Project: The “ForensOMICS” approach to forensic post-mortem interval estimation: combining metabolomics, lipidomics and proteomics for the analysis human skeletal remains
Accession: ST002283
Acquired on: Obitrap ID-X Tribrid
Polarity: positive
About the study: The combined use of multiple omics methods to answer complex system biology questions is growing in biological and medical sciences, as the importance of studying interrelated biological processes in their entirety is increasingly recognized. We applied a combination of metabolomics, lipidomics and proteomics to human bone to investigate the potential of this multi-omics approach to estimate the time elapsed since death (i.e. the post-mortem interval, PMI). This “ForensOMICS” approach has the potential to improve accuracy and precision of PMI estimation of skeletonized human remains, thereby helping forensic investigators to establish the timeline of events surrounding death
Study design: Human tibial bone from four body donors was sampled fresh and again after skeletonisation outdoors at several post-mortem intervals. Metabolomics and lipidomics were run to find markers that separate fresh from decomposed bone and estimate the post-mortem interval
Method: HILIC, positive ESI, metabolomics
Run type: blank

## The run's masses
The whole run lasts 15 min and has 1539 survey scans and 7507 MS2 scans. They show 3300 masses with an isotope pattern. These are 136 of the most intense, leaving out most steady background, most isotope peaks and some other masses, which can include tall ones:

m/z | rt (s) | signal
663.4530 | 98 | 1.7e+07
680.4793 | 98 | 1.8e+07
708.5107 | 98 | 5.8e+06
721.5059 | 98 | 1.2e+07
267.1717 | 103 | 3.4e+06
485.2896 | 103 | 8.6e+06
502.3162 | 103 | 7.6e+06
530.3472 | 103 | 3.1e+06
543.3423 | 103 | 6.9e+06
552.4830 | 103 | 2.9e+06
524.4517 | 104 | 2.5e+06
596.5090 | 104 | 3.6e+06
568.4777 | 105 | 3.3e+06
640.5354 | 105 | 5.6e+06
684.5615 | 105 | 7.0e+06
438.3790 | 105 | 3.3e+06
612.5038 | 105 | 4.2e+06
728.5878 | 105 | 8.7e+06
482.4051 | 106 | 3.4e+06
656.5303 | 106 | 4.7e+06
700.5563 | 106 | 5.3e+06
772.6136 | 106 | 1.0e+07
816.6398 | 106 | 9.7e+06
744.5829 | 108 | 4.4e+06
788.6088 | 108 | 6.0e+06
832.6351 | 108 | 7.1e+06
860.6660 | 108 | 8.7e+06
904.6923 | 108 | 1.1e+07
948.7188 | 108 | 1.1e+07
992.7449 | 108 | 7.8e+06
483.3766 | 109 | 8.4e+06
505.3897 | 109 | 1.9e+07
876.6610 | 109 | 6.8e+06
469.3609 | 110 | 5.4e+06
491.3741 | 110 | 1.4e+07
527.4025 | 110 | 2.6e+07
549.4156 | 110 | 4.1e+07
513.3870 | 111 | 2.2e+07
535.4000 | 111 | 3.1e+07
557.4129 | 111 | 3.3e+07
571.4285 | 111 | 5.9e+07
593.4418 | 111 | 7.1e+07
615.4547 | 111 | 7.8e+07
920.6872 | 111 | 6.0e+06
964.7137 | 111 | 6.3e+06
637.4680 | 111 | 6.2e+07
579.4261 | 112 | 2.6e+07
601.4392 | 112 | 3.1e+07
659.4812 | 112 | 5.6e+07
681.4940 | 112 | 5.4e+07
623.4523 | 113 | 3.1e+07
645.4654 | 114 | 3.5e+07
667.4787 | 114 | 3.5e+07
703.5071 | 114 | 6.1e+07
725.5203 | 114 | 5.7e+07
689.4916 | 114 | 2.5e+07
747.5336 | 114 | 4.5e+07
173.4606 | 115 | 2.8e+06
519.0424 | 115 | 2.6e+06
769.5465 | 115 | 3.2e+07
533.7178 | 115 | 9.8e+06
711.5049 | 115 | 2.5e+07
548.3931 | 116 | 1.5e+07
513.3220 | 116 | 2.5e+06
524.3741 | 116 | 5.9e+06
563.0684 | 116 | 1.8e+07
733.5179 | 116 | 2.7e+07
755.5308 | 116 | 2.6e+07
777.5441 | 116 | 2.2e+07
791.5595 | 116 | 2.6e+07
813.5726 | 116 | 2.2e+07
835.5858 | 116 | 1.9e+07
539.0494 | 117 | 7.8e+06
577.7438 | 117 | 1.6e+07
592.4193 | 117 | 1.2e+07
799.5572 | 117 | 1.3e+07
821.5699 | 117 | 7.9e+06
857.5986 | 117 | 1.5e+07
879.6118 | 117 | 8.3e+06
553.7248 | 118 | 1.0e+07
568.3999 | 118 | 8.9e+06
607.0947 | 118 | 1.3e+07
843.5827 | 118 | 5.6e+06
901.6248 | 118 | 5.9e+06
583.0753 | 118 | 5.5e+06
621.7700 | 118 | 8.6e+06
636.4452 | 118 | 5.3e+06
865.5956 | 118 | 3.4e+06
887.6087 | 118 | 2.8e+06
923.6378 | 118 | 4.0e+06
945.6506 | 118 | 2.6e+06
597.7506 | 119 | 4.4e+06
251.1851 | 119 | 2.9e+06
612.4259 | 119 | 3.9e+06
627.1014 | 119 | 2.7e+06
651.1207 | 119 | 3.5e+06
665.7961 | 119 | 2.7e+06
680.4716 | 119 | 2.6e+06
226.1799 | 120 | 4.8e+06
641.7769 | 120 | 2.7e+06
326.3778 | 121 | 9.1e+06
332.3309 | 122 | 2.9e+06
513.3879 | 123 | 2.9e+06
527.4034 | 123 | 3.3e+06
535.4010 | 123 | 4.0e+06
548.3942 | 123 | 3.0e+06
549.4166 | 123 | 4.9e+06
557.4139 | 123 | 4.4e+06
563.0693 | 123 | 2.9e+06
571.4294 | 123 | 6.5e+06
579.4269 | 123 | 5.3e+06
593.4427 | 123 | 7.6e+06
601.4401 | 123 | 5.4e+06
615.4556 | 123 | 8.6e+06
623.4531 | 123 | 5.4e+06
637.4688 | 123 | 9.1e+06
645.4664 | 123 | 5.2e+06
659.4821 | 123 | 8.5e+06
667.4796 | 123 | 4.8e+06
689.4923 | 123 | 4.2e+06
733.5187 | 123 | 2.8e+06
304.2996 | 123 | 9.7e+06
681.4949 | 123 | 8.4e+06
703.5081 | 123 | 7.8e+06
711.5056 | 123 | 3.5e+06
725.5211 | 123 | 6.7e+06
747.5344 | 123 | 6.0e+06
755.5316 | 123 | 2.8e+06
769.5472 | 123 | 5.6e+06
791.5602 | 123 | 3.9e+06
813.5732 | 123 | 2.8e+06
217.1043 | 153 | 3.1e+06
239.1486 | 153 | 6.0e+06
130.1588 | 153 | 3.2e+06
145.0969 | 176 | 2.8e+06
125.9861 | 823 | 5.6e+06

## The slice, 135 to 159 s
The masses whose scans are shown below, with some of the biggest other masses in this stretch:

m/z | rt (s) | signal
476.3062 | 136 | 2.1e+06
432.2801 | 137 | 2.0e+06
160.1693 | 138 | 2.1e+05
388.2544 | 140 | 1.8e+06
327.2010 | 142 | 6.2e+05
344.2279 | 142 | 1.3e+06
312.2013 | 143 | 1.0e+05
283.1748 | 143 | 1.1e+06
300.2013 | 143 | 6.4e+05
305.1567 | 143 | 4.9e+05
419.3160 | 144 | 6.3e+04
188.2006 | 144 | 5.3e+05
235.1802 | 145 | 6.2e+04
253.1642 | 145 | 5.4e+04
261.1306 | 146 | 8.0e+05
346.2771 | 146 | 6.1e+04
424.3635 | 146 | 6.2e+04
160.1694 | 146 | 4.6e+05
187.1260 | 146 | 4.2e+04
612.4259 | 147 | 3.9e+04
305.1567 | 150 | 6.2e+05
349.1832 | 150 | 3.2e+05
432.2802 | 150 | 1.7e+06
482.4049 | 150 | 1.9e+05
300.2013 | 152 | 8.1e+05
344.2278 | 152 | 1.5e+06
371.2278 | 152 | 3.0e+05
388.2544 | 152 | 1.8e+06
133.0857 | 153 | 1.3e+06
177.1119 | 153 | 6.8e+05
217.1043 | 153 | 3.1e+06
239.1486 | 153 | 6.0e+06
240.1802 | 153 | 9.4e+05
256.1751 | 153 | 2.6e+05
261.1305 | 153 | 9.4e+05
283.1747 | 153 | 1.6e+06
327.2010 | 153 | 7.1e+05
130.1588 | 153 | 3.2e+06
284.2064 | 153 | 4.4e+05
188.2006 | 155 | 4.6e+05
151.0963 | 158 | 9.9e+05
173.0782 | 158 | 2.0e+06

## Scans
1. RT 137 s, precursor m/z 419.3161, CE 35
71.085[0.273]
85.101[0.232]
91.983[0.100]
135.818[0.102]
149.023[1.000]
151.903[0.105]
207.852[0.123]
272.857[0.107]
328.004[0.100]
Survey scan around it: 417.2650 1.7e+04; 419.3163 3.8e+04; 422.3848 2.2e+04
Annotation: [M+H]+ of C26H42O4; probably Diisononyl phthalate, CC(C)CCCCCCOC(=O)c1ccccc1C(=O)OCCCCCCC(C)C or a near isomer. Class: Benzene and substituted derivatives.
Possible structures for C26H42O4 [M+H]+ (probability):
  Diisononyl phthalate, CC(C)CCCCCCOC(=O)c1ccccc1C(=O)OCCCCCCC(C)C, p=0.20
  Bis(3,5,5-trimethylhexyl) phthalate, CC(CCOC(=O)c1ccccc1C(=O)OCCC(C)CC(C)(C)C)CC(C)(C)C, p=0.09
  bis(2,4-dimethylheptyl) benzene-1,2-dicarboxylate, CCCC(C)CC(C)COC(=O)c1ccccc1C(=O)OCC(C)CC(C)CCC, p=0.05
  Dinonyl phthalate, CCCCCCCCCOC(=O)c1ccccc1C(=O)OCCCCCCCCC, p=0.04
  something else, p=0.62
Annotated peaks:
  149.023 = C8H5O3+
  85.101 = C6H13+
  71.085 = C5H11+

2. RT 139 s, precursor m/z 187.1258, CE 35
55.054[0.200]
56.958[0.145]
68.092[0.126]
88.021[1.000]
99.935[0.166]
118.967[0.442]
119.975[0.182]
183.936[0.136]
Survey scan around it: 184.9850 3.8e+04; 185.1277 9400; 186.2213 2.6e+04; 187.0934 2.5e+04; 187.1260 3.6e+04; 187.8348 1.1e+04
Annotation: Tentatively 3-cyclohexyl-1,1-dimethylthiourea, CN(C)C(=S)NC1CCCCC1 (C9H18N2S, [M+H]+). A better scan would help confirm this.
Possible structures for C9H18N2S [M+H]+ (probability):
  3-cyclohexyl-1,1-dimethylthiourea, CN(C)C(=S)NC1CCCCC1, p=0.69
  something else, p=0.31
Annotated peaks:
  88.021 = C3H6NS+
  55.054 = C4H7+

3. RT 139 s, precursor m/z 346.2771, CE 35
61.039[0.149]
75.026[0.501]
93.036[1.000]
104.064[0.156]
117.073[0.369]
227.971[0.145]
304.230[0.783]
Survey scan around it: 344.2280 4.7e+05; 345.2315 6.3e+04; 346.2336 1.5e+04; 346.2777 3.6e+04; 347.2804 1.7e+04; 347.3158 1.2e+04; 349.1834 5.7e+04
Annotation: Mass differences fit C3H6 to 304.230. Tentative formulas, best first: C19H40NO2S+ 0.13. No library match.

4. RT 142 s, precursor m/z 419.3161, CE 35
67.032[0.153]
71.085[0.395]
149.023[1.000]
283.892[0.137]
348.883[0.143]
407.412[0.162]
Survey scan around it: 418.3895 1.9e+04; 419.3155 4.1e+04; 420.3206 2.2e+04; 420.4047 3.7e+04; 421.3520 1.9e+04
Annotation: Tentatively Diisononyl phthalate, CC(C)CCCCCCOC(=O)c1ccccc1C(=O)OCCCCCCC(C)C or a related isomer (C26H42O4, [M+H]+).
Possible structures for C26H42O4 [M+H]+ (probability):
  Diisononyl phthalate, CC(C)CCCCCCOC(=O)c1ccccc1C(=O)OCCCCCCC(C)C, p=0.27
  Dinonyl phthalate, CCCCCCCCCOC(=O)c1ccccc1C(=O)OCCCCCCCCC, p=0.05
  Octyl decyl phthalate, CCCCCCCCCCOC(=O)c1ccccc1C(=O)OCCCCCCCC, p=0.04
  something else, p=0.64
Annotated peaks:
  149.023 = C8H5O3+
  71.085 = C5H11+

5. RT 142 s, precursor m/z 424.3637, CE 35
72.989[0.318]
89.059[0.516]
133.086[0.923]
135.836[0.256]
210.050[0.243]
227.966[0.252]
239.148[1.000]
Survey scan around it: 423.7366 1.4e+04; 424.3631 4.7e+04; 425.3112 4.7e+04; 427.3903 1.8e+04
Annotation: [M+NH4]+ of C22H46O6; probably Laureth-5, CCCCCCCCCCCCOCCOCCOCCOCCOCCO or a near isomer. Class: Organooxygen compounds.
Possible structures for C22H46O6 [M+NH4]+ (probability):
  Laureth-5, CCCCCCCCCCCCOCCOCCOCCOCCOCCO, p=0.27
  CCCCCCCCCCC(C)OCCOCCOCCOCCOCCO, p=0.06
  CCCCCCCCC(C)CCOCCOCCOCCOCCOCCO, p=0.04
  something else, p=0.63
Annotated peaks:
  239.148 = C10H23O6+

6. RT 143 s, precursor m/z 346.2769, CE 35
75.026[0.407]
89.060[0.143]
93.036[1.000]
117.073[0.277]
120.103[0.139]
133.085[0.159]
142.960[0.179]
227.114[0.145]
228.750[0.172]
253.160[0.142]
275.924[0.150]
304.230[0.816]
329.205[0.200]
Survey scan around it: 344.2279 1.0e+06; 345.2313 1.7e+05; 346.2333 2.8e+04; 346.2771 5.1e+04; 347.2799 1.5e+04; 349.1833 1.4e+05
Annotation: Mass differences fit C3H6 to 304.230. No formula scored well. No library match.

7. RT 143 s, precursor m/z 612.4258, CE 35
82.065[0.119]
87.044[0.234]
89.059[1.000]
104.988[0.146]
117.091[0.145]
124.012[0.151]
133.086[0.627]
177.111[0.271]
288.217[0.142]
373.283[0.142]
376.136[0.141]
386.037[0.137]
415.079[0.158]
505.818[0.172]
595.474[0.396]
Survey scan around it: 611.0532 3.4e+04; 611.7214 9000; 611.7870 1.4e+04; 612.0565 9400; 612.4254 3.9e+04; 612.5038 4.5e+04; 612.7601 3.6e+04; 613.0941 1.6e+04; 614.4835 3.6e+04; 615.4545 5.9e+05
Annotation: No formula scored well. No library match. The spectrum may be mixed.

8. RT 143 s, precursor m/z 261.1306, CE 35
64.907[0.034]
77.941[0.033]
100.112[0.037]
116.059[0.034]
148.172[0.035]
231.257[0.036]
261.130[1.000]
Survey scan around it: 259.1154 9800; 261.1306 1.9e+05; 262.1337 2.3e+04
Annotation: Composition C10H22NaO6+; not identified further. Another ion of the same compound would help confirm this.

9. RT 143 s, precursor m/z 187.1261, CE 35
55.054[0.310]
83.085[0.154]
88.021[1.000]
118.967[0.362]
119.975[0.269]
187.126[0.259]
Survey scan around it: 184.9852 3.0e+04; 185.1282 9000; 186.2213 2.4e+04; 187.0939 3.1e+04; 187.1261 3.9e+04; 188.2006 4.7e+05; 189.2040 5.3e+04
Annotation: Tentatively 3-cyclohexyl-1,1-dimethylthiourea, CN(C)C(=S)NC1CCCCC1 or a related isomer (C9H18N2S, [M+H]+).
Possible structures for C9H18N2S [M+H]+ (probability):
  3-cyclohexyl-1,1-dimethylthiourea, CN(C)C(=S)NC1CCCCC1, p=0.42
  something else, p=0.58
Annotated peaks:
  187.126 = C9H19N2S+ (precursor)
  88.021 = C3H6NS+
  83.085 = C6H11+
  55.054 = C4H7+

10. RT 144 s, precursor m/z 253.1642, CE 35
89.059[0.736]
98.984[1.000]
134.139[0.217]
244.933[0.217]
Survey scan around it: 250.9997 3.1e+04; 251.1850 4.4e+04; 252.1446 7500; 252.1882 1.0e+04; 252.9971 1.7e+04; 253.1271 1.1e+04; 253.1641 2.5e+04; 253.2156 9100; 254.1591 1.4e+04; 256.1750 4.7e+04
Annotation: Composition C11H25O6+; not identified further. A better scan would help confirm this. Some main peaks are unassigned, so the spectrum may be mixed. The spectrum may be mixed.

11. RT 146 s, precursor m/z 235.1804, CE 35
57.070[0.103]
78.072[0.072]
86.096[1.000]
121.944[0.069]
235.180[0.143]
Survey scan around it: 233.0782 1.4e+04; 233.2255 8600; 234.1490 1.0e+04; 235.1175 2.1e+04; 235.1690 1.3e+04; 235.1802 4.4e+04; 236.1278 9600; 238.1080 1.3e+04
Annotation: Tentative composition C14H23N2O+.
Annotated peaks:
  235.180 = C14H23N2O+ (precursor)
  86.096 = C5H12N+
  57.070 = C4H9+

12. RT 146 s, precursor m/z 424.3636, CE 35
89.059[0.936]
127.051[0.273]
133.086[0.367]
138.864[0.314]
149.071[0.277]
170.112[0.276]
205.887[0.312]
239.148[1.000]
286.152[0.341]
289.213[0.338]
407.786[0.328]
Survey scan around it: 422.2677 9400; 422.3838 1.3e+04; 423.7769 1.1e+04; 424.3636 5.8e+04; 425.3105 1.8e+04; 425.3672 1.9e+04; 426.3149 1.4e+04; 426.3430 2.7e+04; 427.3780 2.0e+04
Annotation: Tentatively Laureth-5, CCCCCCCCCCCCOCCOCCOCCOCCOCCO or a related isomer (C22H46O6, [M+NH4]+). Some main peaks are unassigned, so the spectrum may be mixed.

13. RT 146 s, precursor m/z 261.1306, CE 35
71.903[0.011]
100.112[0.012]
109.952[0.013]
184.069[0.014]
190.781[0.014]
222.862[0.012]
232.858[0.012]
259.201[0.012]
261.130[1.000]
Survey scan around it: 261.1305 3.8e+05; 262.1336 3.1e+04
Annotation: Composition C10H22NaO6+; not identified further. Another ion of the same compound would help confirm this.

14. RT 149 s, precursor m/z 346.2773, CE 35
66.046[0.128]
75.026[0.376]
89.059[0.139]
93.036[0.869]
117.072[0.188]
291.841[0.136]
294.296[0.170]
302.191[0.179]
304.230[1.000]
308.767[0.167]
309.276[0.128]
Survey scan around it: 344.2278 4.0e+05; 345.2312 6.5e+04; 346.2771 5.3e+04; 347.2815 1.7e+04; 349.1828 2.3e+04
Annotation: Mass differences fit C3H6 to 304.230. No formula scored well. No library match.

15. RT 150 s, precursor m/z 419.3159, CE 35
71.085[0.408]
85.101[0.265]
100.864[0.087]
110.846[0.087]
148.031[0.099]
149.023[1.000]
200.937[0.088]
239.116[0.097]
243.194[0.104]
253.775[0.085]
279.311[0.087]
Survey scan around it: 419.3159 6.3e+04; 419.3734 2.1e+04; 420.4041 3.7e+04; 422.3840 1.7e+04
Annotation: [M+H]+ of C26H42O4; probably Diisononyl phthalate, CC(C)CCCCCCOC(=O)c1ccccc1C(=O)OCCCCCCC(C)C or a near isomer. Class: Benzene and substituted derivatives.
Possible structures for C26H42O4 [M+H]+ (probability):
  Diisononyl phthalate, CC(C)CCCCCCOC(=O)c1ccccc1C(=O)OCCCCCCC(C)C, p=0.20
  Bis(3,5,5-trimethylhexyl) phthalate, CC(CCOC(=O)c1ccccc1C(=O)OCCC(C)CC(C)(C)C)CC(C)(C)C, p=0.09
  bis(2,4-dimethylheptyl) benzene-1,2-dicarboxylate, CCCC(C)CC(C)COC(=O)c1ccccc1C(=O)OCC(C)CC(C)CCC, p=0.05
  Dinonyl phthalate, CCCCCCCCCOC(=O)c1ccccc1C(=O)OCCCCCCCCC, p=0.04
  something else, p=0.62
Annotated peaks:
  243.194 = C14H27O3+
  149.023 = C8H5O3+
  85.101 = C6H13+
  71.085 = C5H11+

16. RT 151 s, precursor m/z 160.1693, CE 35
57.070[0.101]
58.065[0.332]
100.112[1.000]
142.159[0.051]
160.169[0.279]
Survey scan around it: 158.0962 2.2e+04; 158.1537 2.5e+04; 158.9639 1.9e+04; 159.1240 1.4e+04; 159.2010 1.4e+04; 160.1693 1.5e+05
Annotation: Likely formula C9H21NO ([M+H]+, ion C9H22NO+).
Possible structures for C9H21NO [M+H]+ (probability):
  4-[butyl(methyl)amino]butan-2-ol, CCCCN(C)CCC(C)O (in silico), p=0.15
  something else, p=0.85
Annotated peaks:
  160.169 = C9H22NO+ (precursor)
  142.159 = C9H20N+
  100.112 = C6H14N+
  58.065 = C3H8N+
  57.070 = C4H9+

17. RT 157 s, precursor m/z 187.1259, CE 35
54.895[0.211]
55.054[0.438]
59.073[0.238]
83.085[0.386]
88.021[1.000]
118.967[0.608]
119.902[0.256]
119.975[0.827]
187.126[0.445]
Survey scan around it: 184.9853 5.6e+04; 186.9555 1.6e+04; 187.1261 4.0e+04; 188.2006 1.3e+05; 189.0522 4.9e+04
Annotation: Tentatively 3-cyclohexyl-1,1-dimethylthiourea, CN(C)C(=S)NC1CCCCC1 or a related isomer (C9H18N2S, [M+H]+).
Possible structures for C9H18N2S [M+H]+ (probability):
  3-cyclohexyl-1,1-dimethylthiourea, CN(C)C(=S)NC1CCCCC1, p=0.41
  something else, p=0.59
Annotated peaks:
  187.126 = C9H19N2S+ (precursor)
  88.021 = C3H6NS+
  83.085 = C6H11+
  55.054 = C4H7+

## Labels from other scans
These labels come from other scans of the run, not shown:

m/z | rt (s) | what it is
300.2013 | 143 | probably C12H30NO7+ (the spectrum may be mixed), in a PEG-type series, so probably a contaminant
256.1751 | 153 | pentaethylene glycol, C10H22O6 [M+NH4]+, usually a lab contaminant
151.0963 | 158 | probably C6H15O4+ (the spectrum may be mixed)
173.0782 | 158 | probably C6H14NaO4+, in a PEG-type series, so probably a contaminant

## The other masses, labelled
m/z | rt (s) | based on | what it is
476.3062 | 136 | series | probably a PEG-type polymer or detergent, in a series with steps of C2H4O
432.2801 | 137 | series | probably a PEG-type polymer or detergent, in a series with steps of C2H4O
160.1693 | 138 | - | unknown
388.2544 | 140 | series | probably a PEG-type polymer or detergent, in a series with steps of C2H4O
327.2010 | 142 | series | probably a PEG-type polymer or detergent, in a series with steps of C2H4O
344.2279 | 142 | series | probably a PEG-type polymer or detergent, in a series with steps of C2H4O
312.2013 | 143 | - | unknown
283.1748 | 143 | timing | probably [M+H]+ of the molecule that gives 300.2013 (C12H26O7), in a PEG-type series, so probably a contaminant
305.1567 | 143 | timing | probably [M+Na]+ of the molecule that gives 300.2013 (C12H26O7), in a PEG-type series, so probably a contaminant
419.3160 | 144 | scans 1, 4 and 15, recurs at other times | likely Diisononyl phthalate or an isomer, C26H42O4 [M+H]+, usually a lab contaminant (perhaps background, or a peak's tail)
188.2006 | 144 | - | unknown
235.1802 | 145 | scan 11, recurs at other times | tentatively C14H23N2O+ (perhaps background, or a peak's tail)
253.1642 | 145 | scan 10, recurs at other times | probably C11H25O6+ (the spectrum may be mixed) (perhaps background, or a peak's tail)
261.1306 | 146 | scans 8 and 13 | probably C10H22NaO6+
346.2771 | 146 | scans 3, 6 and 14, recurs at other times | unknown (perhaps background, or a peak's tail)
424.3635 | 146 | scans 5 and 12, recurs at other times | likely Laureth-5 or an isomer, C22H46O6 [M+NH4]+, usually a lab contaminant (perhaps background, or a peak's tail)
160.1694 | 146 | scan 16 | probably C9H21NO [M+H]+
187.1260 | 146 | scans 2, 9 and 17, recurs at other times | tentatively 3-cyclohexyl-1,1-dimethylthiourea, C9H18N2S [M+H]+ (perhaps background, or a peak's tail)
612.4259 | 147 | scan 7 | unknown
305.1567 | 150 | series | probably a PEG-type polymer or detergent, in a series with steps of C2H4O
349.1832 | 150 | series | probably a PEG-type polymer or detergent, in a series with steps of C2H4O
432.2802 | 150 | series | probably a PEG-type polymer or detergent, in a series with steps of C2H4O
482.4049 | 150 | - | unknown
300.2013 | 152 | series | probably a PEG-type polymer or detergent, in a series with steps of C2H4O
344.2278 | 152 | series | probably a PEG-type polymer or detergent, in a series with steps of C2H4O
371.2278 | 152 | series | probably a PEG-type polymer or detergent, in a series with steps of C2H4O
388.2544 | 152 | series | probably a PEG-type polymer or detergent, in a series with steps of C2H4O
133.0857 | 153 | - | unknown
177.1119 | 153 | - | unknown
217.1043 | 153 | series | probably a PEG-type polymer or detergent, in a series with steps of C2H4O
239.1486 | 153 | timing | probably [M+H]+ of the molecule that gives 256.1751 (pentaethylene glycol), usually a lab contaminant
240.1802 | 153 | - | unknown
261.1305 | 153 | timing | probably [M+Na]+ of the molecule that gives 256.1751 (pentaethylene glycol), usually a lab contaminant
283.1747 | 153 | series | probably a PEG-type polymer or detergent, in a series with steps of C2H4O
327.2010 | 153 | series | probably a PEG-type polymer or detergent, in a series with steps of C2H4O
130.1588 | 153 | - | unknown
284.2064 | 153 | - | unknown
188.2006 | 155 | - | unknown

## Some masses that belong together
- At 143 s, 3 masses probably come from one molecule, C12H26O7, in a PEG-type series, so probably a contaminant: 300.2013 [M+NH4]+, 283.1748 [M+H]+ and 305.1567 [M+Na]+.
- At 153 s, 3 masses probably come from one molecule, pentaethylene glycol (C10H22O6), usually a lab contaminant: 256.1751 [M+NH4]+, 239.1486 [M+H]+ and 261.1305 [M+Na]+.